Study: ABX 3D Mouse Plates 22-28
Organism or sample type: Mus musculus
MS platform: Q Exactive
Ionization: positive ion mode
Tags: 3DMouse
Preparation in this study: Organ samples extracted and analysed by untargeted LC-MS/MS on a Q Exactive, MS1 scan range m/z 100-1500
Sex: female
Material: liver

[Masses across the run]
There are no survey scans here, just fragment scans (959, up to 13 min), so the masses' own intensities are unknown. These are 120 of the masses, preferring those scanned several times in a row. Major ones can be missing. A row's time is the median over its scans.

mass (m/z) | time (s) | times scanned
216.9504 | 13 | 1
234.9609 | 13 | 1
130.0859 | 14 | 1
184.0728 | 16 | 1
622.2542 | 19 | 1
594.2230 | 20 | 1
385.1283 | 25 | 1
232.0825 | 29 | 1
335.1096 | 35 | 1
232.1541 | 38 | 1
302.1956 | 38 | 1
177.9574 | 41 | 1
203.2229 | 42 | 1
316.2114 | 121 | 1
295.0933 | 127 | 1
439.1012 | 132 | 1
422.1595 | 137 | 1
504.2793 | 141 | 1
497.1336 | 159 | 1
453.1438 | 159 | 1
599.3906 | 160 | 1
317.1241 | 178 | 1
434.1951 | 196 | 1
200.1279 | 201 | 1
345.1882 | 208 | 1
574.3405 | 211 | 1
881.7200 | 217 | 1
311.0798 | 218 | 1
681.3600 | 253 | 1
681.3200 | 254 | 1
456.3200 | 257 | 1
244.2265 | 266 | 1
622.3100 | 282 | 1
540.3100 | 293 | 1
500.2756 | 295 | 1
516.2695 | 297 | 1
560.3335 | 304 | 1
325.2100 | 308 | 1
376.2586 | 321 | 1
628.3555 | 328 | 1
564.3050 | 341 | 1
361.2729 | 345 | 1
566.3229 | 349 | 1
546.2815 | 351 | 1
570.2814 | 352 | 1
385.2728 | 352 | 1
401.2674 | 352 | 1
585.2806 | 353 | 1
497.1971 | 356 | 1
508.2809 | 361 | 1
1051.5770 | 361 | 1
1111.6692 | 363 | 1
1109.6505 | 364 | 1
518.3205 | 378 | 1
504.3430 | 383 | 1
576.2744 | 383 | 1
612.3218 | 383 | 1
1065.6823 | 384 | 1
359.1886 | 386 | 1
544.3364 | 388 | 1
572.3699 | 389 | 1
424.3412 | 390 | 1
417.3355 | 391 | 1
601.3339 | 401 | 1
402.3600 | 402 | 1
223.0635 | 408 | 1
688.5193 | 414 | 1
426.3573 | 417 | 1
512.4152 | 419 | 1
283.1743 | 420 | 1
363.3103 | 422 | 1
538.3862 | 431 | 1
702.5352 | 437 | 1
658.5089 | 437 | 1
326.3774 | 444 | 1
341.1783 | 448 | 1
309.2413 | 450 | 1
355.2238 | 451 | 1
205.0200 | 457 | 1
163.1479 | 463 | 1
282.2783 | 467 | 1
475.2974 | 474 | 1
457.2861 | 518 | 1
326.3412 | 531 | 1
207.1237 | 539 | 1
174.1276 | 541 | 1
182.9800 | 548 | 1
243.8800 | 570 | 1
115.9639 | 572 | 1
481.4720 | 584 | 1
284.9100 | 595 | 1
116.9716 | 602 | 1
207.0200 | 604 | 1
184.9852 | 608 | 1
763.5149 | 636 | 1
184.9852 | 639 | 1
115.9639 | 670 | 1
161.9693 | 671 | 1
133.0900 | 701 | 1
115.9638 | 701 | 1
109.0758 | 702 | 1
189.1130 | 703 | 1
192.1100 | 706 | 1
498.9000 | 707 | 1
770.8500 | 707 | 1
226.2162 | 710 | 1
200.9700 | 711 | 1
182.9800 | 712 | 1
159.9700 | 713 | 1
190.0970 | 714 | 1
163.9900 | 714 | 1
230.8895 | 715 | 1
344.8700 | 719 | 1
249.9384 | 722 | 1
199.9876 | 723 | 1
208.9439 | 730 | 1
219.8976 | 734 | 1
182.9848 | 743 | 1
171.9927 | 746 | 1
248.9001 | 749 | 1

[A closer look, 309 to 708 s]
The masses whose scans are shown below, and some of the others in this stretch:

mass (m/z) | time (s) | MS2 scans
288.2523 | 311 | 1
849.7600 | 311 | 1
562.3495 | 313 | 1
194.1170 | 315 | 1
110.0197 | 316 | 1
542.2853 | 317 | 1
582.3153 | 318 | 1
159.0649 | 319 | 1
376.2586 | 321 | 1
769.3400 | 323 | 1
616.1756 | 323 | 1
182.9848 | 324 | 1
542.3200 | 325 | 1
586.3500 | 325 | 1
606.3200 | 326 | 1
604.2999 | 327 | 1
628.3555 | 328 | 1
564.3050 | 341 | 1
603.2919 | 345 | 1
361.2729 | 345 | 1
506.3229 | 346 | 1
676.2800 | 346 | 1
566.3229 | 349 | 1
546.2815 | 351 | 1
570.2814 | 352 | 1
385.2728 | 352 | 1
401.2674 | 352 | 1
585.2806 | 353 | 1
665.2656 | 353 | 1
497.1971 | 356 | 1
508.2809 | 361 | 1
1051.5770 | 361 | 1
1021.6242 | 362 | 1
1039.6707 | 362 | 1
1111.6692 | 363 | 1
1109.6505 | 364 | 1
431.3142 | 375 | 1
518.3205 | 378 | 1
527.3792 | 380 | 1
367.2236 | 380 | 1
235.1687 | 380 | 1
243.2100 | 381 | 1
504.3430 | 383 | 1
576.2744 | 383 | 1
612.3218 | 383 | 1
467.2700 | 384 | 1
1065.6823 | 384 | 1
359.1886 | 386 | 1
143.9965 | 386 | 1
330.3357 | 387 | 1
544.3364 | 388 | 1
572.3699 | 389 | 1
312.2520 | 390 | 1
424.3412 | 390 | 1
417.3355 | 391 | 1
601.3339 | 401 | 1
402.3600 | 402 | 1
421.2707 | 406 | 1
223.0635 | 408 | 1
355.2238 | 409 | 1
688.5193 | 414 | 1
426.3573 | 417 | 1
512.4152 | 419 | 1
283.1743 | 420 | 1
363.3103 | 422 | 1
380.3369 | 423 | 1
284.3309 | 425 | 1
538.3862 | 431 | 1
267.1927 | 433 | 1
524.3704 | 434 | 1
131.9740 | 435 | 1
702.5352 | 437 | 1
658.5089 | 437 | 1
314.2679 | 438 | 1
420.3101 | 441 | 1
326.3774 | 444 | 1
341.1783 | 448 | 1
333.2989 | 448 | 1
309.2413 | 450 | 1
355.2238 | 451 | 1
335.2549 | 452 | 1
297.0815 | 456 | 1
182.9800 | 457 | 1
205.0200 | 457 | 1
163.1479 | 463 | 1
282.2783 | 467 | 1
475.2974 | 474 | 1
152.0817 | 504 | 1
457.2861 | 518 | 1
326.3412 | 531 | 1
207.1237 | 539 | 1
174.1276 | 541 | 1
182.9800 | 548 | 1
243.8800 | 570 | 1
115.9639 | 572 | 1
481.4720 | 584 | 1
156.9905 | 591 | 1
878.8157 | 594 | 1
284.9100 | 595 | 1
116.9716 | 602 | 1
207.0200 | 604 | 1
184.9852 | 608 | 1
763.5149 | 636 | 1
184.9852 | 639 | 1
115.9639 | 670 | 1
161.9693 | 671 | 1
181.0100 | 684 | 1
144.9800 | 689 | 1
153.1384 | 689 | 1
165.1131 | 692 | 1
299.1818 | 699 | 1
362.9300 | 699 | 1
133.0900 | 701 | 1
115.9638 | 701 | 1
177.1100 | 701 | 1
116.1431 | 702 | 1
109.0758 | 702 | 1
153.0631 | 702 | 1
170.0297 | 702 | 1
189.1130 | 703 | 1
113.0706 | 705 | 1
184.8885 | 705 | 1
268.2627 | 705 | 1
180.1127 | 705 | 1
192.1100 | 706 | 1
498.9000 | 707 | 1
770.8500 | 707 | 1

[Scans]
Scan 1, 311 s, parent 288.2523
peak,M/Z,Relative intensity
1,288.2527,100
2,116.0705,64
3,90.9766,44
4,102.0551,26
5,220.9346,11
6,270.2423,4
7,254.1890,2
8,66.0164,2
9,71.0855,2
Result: Likely 2-(dodecylamino)-3-hydroxybutanoic acid, CCCCCCCCCCCCNC(C(=O)O)C(C)O or a close isomer (C16H33NO3, [M+H]+). Likely class: Carboxylic acids and derivatives.
Chance of each structure for C16H33NO3 [M+H]+: 35% 2-(dodecylamino)-3-hydroxybutanoic acid, CCCCCCCCCCCCNC(C(=O)O)C(C)O; 6% 3-[2-hydroxydodecyl(methyl)amino]propanoic acid, CCCCCCCCCCC(O)CN(C)CCC(=O)O; 59% none of these
Fragment ions: 102.0551: C4H8NO2+; 116.0705: C5H10NO2+; 270.2423: C16H32NO2+; 288.2527: precursor

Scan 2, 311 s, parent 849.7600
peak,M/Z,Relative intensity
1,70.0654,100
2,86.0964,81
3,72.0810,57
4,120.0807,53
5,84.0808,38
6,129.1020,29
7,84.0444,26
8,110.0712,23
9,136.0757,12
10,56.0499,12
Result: Fragments with one fitting formula: 136.0757 C8H10NO+, 129.1020 C6H13N2O+, 120.0807 C8H10N+, 110.0712 C5H8N3+, 86.0964 C5H12N+, 84.0808 C5H10N+, 84.0444 C4H6NO+, 72.0810 C4H10N+, 70.0654 C4H8N+, 56.0499 C3H6N+. Often a marker: 120.0807 (phenylalanine immonium), 110.0712 (histidine immonium), 86.0964 (leucine or isoleucine immonium); isomers are possible.

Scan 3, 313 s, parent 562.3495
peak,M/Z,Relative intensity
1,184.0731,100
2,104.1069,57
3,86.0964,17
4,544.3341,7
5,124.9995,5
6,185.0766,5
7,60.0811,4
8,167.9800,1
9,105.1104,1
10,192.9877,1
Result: Likely the lipid PC 20:2 (C28H52NO8P, [M+H]+).
Fragment ions: 86.0964: C5H12N+; 104.1069: C5H14NO+; 124.9995: C2H6O4P+; 184.0731: C5H15NO4P+

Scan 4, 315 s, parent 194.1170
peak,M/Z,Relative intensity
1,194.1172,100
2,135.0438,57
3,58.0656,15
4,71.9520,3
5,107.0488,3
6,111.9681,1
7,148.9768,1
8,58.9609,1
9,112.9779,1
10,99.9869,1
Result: [M]+ of C11H16NO2; best candidate, uncertain: (4-carboxyphenyl)methyl-trimethylazanium, C[N+](C)(C)Cc1ccc(C(=O)O)cc1.
Chance of each structure for C11H16NO2 [M]+: 58% (4-carboxyphenyl)methyl-trimethylazanium, C[N+](C)(C)Cc1ccc(C(=O)O)cc1; 6% (3-carboxyphenyl)methyl-trimethylazanium, C[N+](C)(C)Cc1cccc(C(=O)O)c1; 36% none of these
Fragment ions: 58.0656: C3H8N+; 107.0488: C7H7O+; 135.0438: C8H7O2+; 194.1172: precursor

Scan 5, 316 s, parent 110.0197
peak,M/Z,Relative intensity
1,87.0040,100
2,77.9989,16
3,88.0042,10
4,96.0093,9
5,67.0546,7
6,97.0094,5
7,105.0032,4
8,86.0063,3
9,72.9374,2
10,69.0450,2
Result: Likely inorganic or metal-containing ion. A better scan would help confirm this.

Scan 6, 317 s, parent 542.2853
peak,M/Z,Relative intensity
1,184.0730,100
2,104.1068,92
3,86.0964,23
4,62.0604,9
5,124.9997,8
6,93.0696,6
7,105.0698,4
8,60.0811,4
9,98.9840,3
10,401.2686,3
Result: Fragments with one fitting formula: 104.1068 C5H14NO+, 93.0696 C7H9+, 86.0964 C5H12N+, 62.0604 C2H8NO+. Often a marker: 104.1068 (choline); isomers are possible. Formula candidates: C29H40N3O7+, score 0.23.

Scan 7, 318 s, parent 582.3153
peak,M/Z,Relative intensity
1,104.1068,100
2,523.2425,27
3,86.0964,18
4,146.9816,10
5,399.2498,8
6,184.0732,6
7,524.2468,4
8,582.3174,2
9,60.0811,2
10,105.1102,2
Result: A weak lead: PC 20:3, C28H50NO8P, [M+Na]+.
Fragment ions: 86.0964: C5H12N+; 104.1068: C5H14NO+; 146.9816: C2H5NaO4P+; 523.2425: C25H41NaO8P+; 582.3174: precursor

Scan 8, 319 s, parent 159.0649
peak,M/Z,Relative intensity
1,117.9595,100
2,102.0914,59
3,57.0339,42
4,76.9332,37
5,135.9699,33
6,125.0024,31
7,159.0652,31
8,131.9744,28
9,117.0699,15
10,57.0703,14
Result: Ion formula probably C7H11O4+. A better scan would help confirm this.

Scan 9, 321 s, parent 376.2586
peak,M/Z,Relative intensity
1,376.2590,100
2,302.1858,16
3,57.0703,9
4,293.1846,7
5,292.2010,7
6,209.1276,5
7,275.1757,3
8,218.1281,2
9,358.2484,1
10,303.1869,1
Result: Likely CC(C)(C)C(=O)Nc1cc(NC(=O)C(C)(C)C)cc(NC(=O)C(C)(C)C)c1 (C21H33N3O3, [M+H]+). Likely class: Benzene and substituted derivatives.
Chance of each structure for C21H33N3O3 [M+H]+: 76% CC(C)(C)C(=O)Nc1cc(NC(=O)C(C)(C)C)cc(NC(=O)C(C)(C)C)c1; 24% none of these
Fragment ions: 57.0703: C4H9+ from *C(C)(C)C; 209.1276: C11H17N2O2+; 218.1281: C12H16N3O+; 275.1757: C16H23N2O2+ from *c1cc(NC(=O)C(C)(C)C)cc(NC(=O)C(C)(C)C)c1; 292.2010: C16H26N3O2+ from *Nc1cc(NC(=O)C(C)(C)C)cc(NC(=O)C(C)(C)C)c1; 293.1846: C16H25N2O3+; 302.1858: C17H24N3O2+; 358.2484: C21H32N3O2+; 376.2590: precursor

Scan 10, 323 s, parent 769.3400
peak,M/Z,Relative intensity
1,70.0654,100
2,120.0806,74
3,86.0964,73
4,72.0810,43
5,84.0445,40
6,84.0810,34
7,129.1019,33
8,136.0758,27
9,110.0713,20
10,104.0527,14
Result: Fragments with one fitting formula: 136.0758 C8H10NO+, 129.1019 C6H13N2O+, 120.0806 C8H10N+, 110.0713 C5H8N3+, 86.0964 C5H12N+, 84.0810 C5H10N+, 84.0445 C4H6NO+, 72.0810 C4H10N+, 70.0654 C4H8N+. Often a marker: 136.0758 (tyrosine immonium), 120.0806 (phenylalanine immonium), 110.0713 (histidine immonium); isomers are possible.

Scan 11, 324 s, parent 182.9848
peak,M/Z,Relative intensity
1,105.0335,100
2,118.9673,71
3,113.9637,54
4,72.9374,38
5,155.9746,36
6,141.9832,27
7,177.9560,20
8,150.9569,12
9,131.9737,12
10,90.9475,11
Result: Likely inorganic or metal-containing ion.

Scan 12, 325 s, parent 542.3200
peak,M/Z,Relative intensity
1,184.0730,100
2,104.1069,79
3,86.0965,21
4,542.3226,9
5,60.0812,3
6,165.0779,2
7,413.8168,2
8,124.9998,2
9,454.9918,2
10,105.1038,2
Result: Likely the lipid LPC 20:5 (C28H48NO7P, [M+H]+).
Fragment ions: 86.0965: C5H12N+; 104.1069: C5H14NO+; 184.0730: C5H15NO4P+; 542.3226: precursor

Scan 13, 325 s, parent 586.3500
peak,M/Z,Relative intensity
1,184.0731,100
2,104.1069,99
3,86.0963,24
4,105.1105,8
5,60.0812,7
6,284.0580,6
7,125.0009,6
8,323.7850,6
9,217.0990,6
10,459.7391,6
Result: Lipid PC 22:4 (C30H52NO8P, [M+H]+); chains and positions are not fixed.
Fragment ions: 60.0812: C3H10N+; 86.0963: C5H12N+; 104.1069: C5H14NO+; 184.0731: C5H15NO4P+; 217.0990: C10H18O3P+

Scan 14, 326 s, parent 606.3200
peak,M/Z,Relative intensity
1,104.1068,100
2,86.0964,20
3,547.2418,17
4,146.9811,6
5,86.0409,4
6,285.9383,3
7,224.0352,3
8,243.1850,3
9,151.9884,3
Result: Fragments with one fitting formula: 104.1068 C5H14NO+, 86.0964 C5H12N+. Often a marker: 104.1068 (choline), 86.0964 (leucine or isoleucine immonium); isomers are possible.

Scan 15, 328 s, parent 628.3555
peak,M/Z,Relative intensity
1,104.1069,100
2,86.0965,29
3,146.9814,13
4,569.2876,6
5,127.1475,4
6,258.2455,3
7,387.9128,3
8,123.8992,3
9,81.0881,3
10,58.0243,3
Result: A weak lead: PC 22:2;O, C30H56NO9P, [M+Na]+.
Fragment ions: 86.0965: C5H12N+; 104.1069: C5H14NO+; 146.9814: C2H5NaO4P+

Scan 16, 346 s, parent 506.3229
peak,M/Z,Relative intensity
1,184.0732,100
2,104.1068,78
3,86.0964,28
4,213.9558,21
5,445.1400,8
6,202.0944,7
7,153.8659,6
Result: [M+H]+ of LPC 17:2, C25H48NO7P (rule-based lipid annotation).
Fragment ions: 86.0964: C5H12N+; 104.1068: C5H14NO+; 184.0732: C5H15NO4P+

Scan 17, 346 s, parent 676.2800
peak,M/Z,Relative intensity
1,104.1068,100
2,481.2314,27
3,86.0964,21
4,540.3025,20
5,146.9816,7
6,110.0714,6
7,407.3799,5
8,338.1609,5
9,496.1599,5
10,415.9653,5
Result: Fragments with one fitting formula: 110.0714 C5H8N3+, 104.1068 C5H14NO+, 86.0964 C5H12N+. Often a marker: 104.1068 (choline), 86.0964 (leucine or isoleucine immonium); isomers are possible.

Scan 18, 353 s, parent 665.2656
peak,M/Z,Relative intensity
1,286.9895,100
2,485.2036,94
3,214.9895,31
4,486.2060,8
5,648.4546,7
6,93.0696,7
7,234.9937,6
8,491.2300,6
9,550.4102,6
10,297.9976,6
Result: Neutral losses: C6H12O6 to 485.2036. Fragments with one fitting formula: 93.0696 C7H9+.

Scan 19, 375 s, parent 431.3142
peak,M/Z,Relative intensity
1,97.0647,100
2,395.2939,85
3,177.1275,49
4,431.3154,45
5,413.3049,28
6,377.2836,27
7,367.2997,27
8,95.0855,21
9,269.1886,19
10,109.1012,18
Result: C27H42O4, [M+H]+: CC(CCCC(C)C1CCC2C3C(O)CC4=CC(=O)CCC4(C)C3CCC12C)C(=O)O or an isomer (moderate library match). Ambiguous: CC(CCCC(C)C1CCC2C3C(O)C=C4CC(=O)CCC4(C)C3CCC12C)C(=O)O fits too.
Fragment ions: 95.0855: C7H11+; 97.0647: C6H9O+; 109.1012: C8H13+; 177.1275: C12H17O+; 269.1886: C19H25O+; 367.2997: C26H39O+; 377.2836: C27H37O+; 395.2939: C27H39O2+; 413.3049: C27H41O3+; 431.3154: precursor

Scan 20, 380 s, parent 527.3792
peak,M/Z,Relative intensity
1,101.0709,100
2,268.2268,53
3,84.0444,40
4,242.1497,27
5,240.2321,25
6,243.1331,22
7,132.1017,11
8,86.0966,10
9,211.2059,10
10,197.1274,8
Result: C27H51N4O6+; most likely C27H50N4O6 as [M+H]+. No structure assigned. Likely class: Carboxylic acids and derivatives.
Chance of each structure for C27H50N4O6 [M+H]+: 7% CCCCCCCCCCCCCC(=O)NCC(=O)NC(CCC(N)=O)C(=O)NC(CC(C)C)C(=O)O (in silico); 3% CCCCCCCCCCCCCC(=O)NCC(=O)NC(CCC(N)=O)C(=O)NC(C(=O)O)C(C)CC (in silico); 90% none of these
Fragment ions: 84.0444: C4H6NO+; 86.0966: C5H12N+; 101.0709: C4H9N2O+; 132.1017: C6H14NO2+; 197.1274: C10H17N2O2+; 211.2059: C14H27O+; 240.2321: C15H30NO+; 242.1497: C11H20N3O3+; 243.1331: C11H19N2O4+; 268.2268: C16H30NO2+

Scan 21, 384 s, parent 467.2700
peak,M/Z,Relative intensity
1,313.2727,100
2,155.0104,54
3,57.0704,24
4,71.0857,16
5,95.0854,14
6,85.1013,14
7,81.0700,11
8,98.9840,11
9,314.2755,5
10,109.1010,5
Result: Fragments with one fitting formula: 95.0854 C7H11+, 85.1013 C6H13+, 81.0700 C6H9+, 71.0857 C5H11+, 57.0704 C4H9+.

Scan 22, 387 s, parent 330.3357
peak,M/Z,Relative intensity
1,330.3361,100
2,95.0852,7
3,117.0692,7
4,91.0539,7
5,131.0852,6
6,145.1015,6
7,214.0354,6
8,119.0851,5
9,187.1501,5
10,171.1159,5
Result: Ion formula probably C20H44NO2+. A better scan would help confirm this.

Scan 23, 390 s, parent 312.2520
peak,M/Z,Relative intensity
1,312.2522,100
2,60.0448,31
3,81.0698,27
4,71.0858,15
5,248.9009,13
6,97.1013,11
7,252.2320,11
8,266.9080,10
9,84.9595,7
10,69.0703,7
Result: Ion formula probably C18H34NO3+.
Fragment ions: 60.0448: C2H6NO+; 69.0703: C5H9+; 71.0858: C5H11+; 81.0698: C6H9+; 97.1013: C7H13+; 252.2320: C16H30NO+; 312.2522: precursor

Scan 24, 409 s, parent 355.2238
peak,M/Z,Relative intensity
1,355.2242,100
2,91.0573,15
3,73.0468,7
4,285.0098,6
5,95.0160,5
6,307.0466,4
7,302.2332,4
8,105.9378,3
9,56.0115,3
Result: Composition C21H32NaO3+; not identified further. Another ion of the same compound would help confirm this.

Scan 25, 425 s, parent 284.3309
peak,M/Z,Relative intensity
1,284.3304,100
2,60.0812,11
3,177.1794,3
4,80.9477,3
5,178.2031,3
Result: Composition C19H42N+; not identified further. Likely class: Organonitrogen compounds.
Fragment ions: 60.0812: C3H10N+; 284.3304: precursor

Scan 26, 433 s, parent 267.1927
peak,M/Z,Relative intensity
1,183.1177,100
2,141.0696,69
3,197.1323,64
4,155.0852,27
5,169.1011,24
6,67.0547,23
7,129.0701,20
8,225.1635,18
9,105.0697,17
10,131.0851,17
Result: Fragments with one fitting formula: 67.0547 C5H7+.

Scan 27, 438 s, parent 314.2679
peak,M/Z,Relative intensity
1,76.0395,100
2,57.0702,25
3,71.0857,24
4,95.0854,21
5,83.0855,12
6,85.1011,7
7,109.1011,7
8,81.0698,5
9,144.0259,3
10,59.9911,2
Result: Level 2: N-palmitoylglycine | C18H35NO3 | [M+H]+ | CCCCCCCCCCCCCCCC(=O)NCC(=O)O Chain, branch and double-bond positions are not determined. Belongs to Carboxylic acids and derivatives.
Fragment ions: 57.0702: C4H9+; 71.0857: C5H11+; 76.0395: C2H6NO2+; 81.0698: C6H9+; 83.0855: C6H11+; 85.1011: C6H13+; 95.0854: C7H11+; 109.1011: C8H13+

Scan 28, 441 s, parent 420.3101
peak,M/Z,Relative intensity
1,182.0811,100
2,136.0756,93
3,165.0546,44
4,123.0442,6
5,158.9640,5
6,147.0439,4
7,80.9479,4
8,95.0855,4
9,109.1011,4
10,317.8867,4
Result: C25H41NO4, seen as [M+H]+. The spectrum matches Tyr-C16:0, CCCCCCCCCCCCCCCC(=O)NC(Cc1ccc(O)cc1)C(=O)O (MSI level 2). The spectrum does not place double bonds or branches. (Carboxylic acids and derivatives).
Fragment ions: 95.0855: C7H11+; 109.1011: C8H13+; 123.0442: C7H7O2+; 136.0756: C8H10NO+; 147.0439: C9H7O2+; 165.0546: C9H9O3+; 182.0811: C9H12NO3+

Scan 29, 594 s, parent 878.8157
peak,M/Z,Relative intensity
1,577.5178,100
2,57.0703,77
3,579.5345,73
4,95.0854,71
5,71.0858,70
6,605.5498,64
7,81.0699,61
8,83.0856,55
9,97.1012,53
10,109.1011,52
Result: Lipid: TG 52:1 (C55H104O6, [M+NH4]+).
Fragment ions: 57.0703: C4H9+; 71.0858: C5H11+; 81.0699: C6H9+; 83.0856: C6H11+; 95.0854: C7H11+; 97.1012: C7H13+; 109.1011: C8H13+; 577.5178: C37H69O4+; 579.5345: C37H71O4+; 605.5498: C39H73O4+

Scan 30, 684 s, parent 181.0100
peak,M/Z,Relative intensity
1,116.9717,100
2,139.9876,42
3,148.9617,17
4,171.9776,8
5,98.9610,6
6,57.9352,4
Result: Likely inorganic or metal-containing ion.

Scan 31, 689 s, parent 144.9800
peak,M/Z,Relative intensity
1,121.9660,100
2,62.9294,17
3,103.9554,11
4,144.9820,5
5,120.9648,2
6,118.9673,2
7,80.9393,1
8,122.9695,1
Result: Likely inorganic or metal-containing ion. A better scan would help confirm this.

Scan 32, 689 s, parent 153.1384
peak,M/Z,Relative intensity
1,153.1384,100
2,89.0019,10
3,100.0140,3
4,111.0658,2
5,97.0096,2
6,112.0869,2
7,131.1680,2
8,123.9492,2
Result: Ion formula probably C9H17N2+. A better scan would help confirm this.

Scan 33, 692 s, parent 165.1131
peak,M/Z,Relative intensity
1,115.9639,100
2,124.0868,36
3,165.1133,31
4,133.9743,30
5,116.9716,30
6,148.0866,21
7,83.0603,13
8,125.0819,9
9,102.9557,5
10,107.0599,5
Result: Ion formula probably C8H13N4+. A better scan would help confirm this. Some main peaks are unassigned, so the spectrum may be mixed.

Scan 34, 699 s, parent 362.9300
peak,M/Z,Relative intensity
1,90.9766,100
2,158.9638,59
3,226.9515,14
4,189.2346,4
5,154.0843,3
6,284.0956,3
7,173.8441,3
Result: Likely salt cluster ion.

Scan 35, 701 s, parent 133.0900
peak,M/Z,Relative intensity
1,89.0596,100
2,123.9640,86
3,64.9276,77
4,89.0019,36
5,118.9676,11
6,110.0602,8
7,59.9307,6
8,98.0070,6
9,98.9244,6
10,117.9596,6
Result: No confident match or formula.

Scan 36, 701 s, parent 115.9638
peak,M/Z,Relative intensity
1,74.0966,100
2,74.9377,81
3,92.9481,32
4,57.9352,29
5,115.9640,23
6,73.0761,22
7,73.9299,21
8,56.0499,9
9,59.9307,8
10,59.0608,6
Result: Likely inorganic or metal-containing ion.

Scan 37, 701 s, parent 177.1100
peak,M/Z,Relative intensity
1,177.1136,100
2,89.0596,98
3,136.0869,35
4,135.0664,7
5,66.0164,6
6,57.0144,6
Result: The ion at 89.0596 would be the monomer if this is a proton-bound dimer.

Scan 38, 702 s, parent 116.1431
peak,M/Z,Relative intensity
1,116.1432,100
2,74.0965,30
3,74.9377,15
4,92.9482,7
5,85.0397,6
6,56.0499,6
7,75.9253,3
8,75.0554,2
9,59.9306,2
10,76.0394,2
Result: C7H18N+; most likely C7H17N as [M+H]+. No structure assigned.

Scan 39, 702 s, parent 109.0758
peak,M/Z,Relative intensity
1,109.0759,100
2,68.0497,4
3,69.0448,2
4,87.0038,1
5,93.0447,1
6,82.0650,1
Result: Composition C6H9N2+; not identified further.
Fragment ions: 68.0497: C4H6N+; 69.0448: C3H5N2+; 82.0650: C5H8N+; 93.0447: C5H5N2+; 109.0759: precursor

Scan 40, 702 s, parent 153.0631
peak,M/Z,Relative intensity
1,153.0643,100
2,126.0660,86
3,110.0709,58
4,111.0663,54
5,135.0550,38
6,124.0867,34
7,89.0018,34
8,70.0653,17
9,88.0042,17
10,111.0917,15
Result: Fragments with one fitting formula: 111.0663 C4H7N4+, 70.0653 C4H8N+. Often a marker: 70.0653 (proline immonium); isomers are possible.

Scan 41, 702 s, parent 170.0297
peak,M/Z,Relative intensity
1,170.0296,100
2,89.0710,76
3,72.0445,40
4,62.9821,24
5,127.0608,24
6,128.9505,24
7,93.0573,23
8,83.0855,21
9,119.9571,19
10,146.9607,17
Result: Not annotated.

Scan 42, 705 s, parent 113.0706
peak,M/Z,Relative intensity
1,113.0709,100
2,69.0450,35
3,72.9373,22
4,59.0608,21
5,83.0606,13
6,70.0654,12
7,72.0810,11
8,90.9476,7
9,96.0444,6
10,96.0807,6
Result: C5H9N2O+; most likely C5H8N2O as [M+H]+. No structure assigned.
Chance of each structure for C5H8N2O [M+H]+: 18% OCCn1ccnc1; 82% none of these
Fragment ions: 59.0608: C2H7N2+; 69.0450: C3H5N2+; 70.0654: C4H8N+; 83.0606: C4H7N2+; 96.0444: C5H6NO+; 113.0709: precursor

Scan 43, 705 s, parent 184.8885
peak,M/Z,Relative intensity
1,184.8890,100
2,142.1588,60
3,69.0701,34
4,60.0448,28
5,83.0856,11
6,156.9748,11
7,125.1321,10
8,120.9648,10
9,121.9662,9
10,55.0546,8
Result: Not annotated.

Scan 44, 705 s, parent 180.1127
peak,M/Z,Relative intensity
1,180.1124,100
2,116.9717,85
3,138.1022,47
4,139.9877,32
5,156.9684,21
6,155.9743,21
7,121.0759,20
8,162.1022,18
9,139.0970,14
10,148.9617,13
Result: Ion formula probably C9H14N3O+.

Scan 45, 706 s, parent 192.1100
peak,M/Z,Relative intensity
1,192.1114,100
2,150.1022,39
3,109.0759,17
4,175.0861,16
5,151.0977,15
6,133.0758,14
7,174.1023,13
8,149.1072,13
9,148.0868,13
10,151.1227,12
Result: Fragments with one fitting formula: 151.0977 C7H11N4+, 150.1022 C8H12N3+, 148.0868 C8H10N3+, 109.0759 C6H9N2+.

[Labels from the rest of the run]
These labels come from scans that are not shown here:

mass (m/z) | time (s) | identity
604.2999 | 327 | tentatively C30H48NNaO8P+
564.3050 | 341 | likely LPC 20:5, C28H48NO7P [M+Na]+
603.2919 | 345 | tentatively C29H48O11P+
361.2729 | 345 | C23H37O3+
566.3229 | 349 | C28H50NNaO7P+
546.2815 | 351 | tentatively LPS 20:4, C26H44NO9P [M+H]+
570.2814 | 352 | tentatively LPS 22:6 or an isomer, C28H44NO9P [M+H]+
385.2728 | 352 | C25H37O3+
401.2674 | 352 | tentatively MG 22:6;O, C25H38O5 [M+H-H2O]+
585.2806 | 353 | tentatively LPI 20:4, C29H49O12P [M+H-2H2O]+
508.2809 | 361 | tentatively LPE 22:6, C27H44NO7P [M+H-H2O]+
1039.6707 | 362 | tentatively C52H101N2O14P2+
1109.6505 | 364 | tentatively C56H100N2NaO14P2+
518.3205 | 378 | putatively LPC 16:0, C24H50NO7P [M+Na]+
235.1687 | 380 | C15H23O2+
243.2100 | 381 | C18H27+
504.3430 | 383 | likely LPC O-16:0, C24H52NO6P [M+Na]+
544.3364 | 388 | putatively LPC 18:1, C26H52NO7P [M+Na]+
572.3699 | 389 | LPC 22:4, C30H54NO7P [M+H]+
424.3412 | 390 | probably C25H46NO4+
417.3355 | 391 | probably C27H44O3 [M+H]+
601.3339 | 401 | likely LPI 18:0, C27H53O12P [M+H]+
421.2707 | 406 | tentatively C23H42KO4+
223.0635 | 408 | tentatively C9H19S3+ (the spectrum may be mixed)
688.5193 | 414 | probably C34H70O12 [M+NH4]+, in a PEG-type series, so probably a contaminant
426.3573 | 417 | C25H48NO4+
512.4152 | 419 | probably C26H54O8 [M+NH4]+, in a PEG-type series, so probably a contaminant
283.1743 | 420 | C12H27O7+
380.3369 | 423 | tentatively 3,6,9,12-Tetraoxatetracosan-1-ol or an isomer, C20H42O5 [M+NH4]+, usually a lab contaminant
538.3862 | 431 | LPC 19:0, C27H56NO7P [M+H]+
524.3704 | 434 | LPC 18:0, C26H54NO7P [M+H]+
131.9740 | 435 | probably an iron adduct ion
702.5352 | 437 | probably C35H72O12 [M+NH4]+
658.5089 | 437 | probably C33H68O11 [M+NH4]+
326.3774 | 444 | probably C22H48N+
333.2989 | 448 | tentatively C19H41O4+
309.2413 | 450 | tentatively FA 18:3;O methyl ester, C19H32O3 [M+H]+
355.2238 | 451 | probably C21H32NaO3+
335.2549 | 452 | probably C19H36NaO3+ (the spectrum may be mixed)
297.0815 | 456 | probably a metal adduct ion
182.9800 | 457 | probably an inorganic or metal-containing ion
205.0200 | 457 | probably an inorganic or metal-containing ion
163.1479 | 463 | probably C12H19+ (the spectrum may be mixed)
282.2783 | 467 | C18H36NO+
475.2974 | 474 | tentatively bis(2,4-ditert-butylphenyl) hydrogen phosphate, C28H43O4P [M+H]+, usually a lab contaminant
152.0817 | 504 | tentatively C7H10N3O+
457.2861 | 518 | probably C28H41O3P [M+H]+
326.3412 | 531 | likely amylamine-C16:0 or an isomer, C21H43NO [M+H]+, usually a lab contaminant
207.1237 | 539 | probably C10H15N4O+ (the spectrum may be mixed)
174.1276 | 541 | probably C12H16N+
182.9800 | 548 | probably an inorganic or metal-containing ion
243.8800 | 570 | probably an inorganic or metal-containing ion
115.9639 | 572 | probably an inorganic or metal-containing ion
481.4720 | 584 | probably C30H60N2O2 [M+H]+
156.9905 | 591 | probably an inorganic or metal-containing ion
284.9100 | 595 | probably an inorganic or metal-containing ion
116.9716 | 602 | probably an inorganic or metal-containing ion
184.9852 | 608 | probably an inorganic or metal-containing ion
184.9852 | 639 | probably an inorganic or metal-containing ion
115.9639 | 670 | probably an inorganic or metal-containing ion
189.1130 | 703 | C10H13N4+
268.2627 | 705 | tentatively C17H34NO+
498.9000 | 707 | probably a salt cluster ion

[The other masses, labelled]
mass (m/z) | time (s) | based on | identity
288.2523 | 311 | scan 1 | likely 2-(dodecylamino)-3-hydroxybutanoic acid or an isomer, C16H33NO3 [M+H]+
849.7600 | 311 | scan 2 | no label
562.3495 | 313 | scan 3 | likely PC 20:2, C28H52NO8P [M+H]+
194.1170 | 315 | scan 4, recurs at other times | tentatively (4-carboxyphenyl)methyl-trimethylazanium, C11H16NO2 [M]+, usually a lab contaminant (perhaps background, or a peak's tail)
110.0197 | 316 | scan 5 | probably an inorganic or metal-containing ion
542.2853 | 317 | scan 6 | no label
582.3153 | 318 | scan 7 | tentatively PC 20:3, C28H50NO8P [M+Na]+
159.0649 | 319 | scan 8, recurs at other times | tentatively C7H11O4+ (perhaps background, or a peak's tail)
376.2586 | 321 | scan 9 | likely CC(C)(C)C(=O)Nc1cc(NC(=O)C(C)(C)C)cc(NC(=O)C(C)(C)C)c1, C21H33N3O3 [M+H]+, usually a lab contaminant
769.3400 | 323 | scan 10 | no label
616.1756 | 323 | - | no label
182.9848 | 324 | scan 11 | probably an inorganic or metal-containing ion
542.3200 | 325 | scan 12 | likely LPC 20:5, C28H48NO7P [M+H]+
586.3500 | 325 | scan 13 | PC 22:4, C30H52NO8P [M+H]+
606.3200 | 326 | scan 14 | no label
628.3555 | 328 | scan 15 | tentatively PC 22:2;O, C30H56NO9P [M+Na]+
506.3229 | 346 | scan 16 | LPC 17:2, C25H48NO7P [M+H]+
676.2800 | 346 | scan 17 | no label
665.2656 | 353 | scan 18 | no label
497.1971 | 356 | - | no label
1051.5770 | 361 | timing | probably [2M+H]+ of the molecule that gives 508.2809 (tentatively LPE 22:6)
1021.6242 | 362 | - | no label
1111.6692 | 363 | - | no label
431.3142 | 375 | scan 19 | tentatively CC(CCCC(C)C1CCC2C3C(O)CC4=CC(=O)CCC4(C)C3CCC12C)C(=O)O or an isomer, C27H42O4 [M+H]+
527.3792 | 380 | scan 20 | probably C27H50N4O6 [M+H]+
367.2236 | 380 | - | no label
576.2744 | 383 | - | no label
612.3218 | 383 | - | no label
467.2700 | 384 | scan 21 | no label
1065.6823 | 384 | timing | probably [2M+Na]+ of the molecule that gives 544.3364 (putatively LPC 18:1)
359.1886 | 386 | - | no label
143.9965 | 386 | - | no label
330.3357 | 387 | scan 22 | tentatively C20H44NO2+
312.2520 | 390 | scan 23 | tentatively C18H34NO3+
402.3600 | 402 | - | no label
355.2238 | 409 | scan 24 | probably C21H32NaO3+
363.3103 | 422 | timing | probably [M+H]+ of the molecule that gives 380.3369 (tentatively 3,6,9,12-Tetraoxatetracosan-1-ol or an isomer), usually a lab contaminant
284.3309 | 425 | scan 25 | C19H42N+
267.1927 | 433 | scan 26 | no label
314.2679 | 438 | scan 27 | putatively N-palmitoylglycine or an isomer, C18H35NO3 [M+H]+
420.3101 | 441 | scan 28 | putatively Tyr-C16:0 or an isomer, C25H41NO4 [M+H]+
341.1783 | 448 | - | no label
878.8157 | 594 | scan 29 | TG 52:1, C55H104O6 [M+NH4]+
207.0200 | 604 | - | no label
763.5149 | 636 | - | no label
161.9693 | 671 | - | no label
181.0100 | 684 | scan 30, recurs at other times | probably an inorganic or metal-containing ion (perhaps background, or a peak's tail)
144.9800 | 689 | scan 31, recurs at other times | probably an inorganic or metal-containing ion (perhaps background, or a peak's tail)
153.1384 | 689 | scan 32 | tentatively C9H17N2+
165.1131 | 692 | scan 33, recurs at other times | tentatively C8H13N4+ (the spectrum may be mixed) (perhaps background, or a peak's tail)
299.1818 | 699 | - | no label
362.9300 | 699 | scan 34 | probably a salt cluster ion
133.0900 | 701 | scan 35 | no label
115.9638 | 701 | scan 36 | probably an inorganic or metal-containing ion
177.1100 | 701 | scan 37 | no label
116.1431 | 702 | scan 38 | probably C7H17N [M+H]+
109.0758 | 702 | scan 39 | C6H9N2+
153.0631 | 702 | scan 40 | no label
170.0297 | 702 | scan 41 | no label
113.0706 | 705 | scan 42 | probably C5H8N2O [M+H]+
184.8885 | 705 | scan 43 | no label
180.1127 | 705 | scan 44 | tentatively C9H14N3O+
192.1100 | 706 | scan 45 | no label
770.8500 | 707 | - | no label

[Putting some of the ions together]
- At 361 s, 2 masses probably come from one molecule, tentatively LPE 22:6 (C27H44NO7P): 508.2809 [M+H-H2O]+ and 1051.5770 [2M+H]+.
- At 388 s, 2 masses probably come from one molecule, putatively LPC 18:1 (C26H52NO7P): 544.3364 [M+Na]+ and 1065.6823 [2M+Na]+.
- At 423 s, 2 masses probably come from one molecule, tentatively 3,6,9,12-Tetraoxatetracosan-1-ol or an isomer (C20H42O5), usually a lab contaminant: 380.3369 [M+NH4]+ and 363.3103 [M+H]+.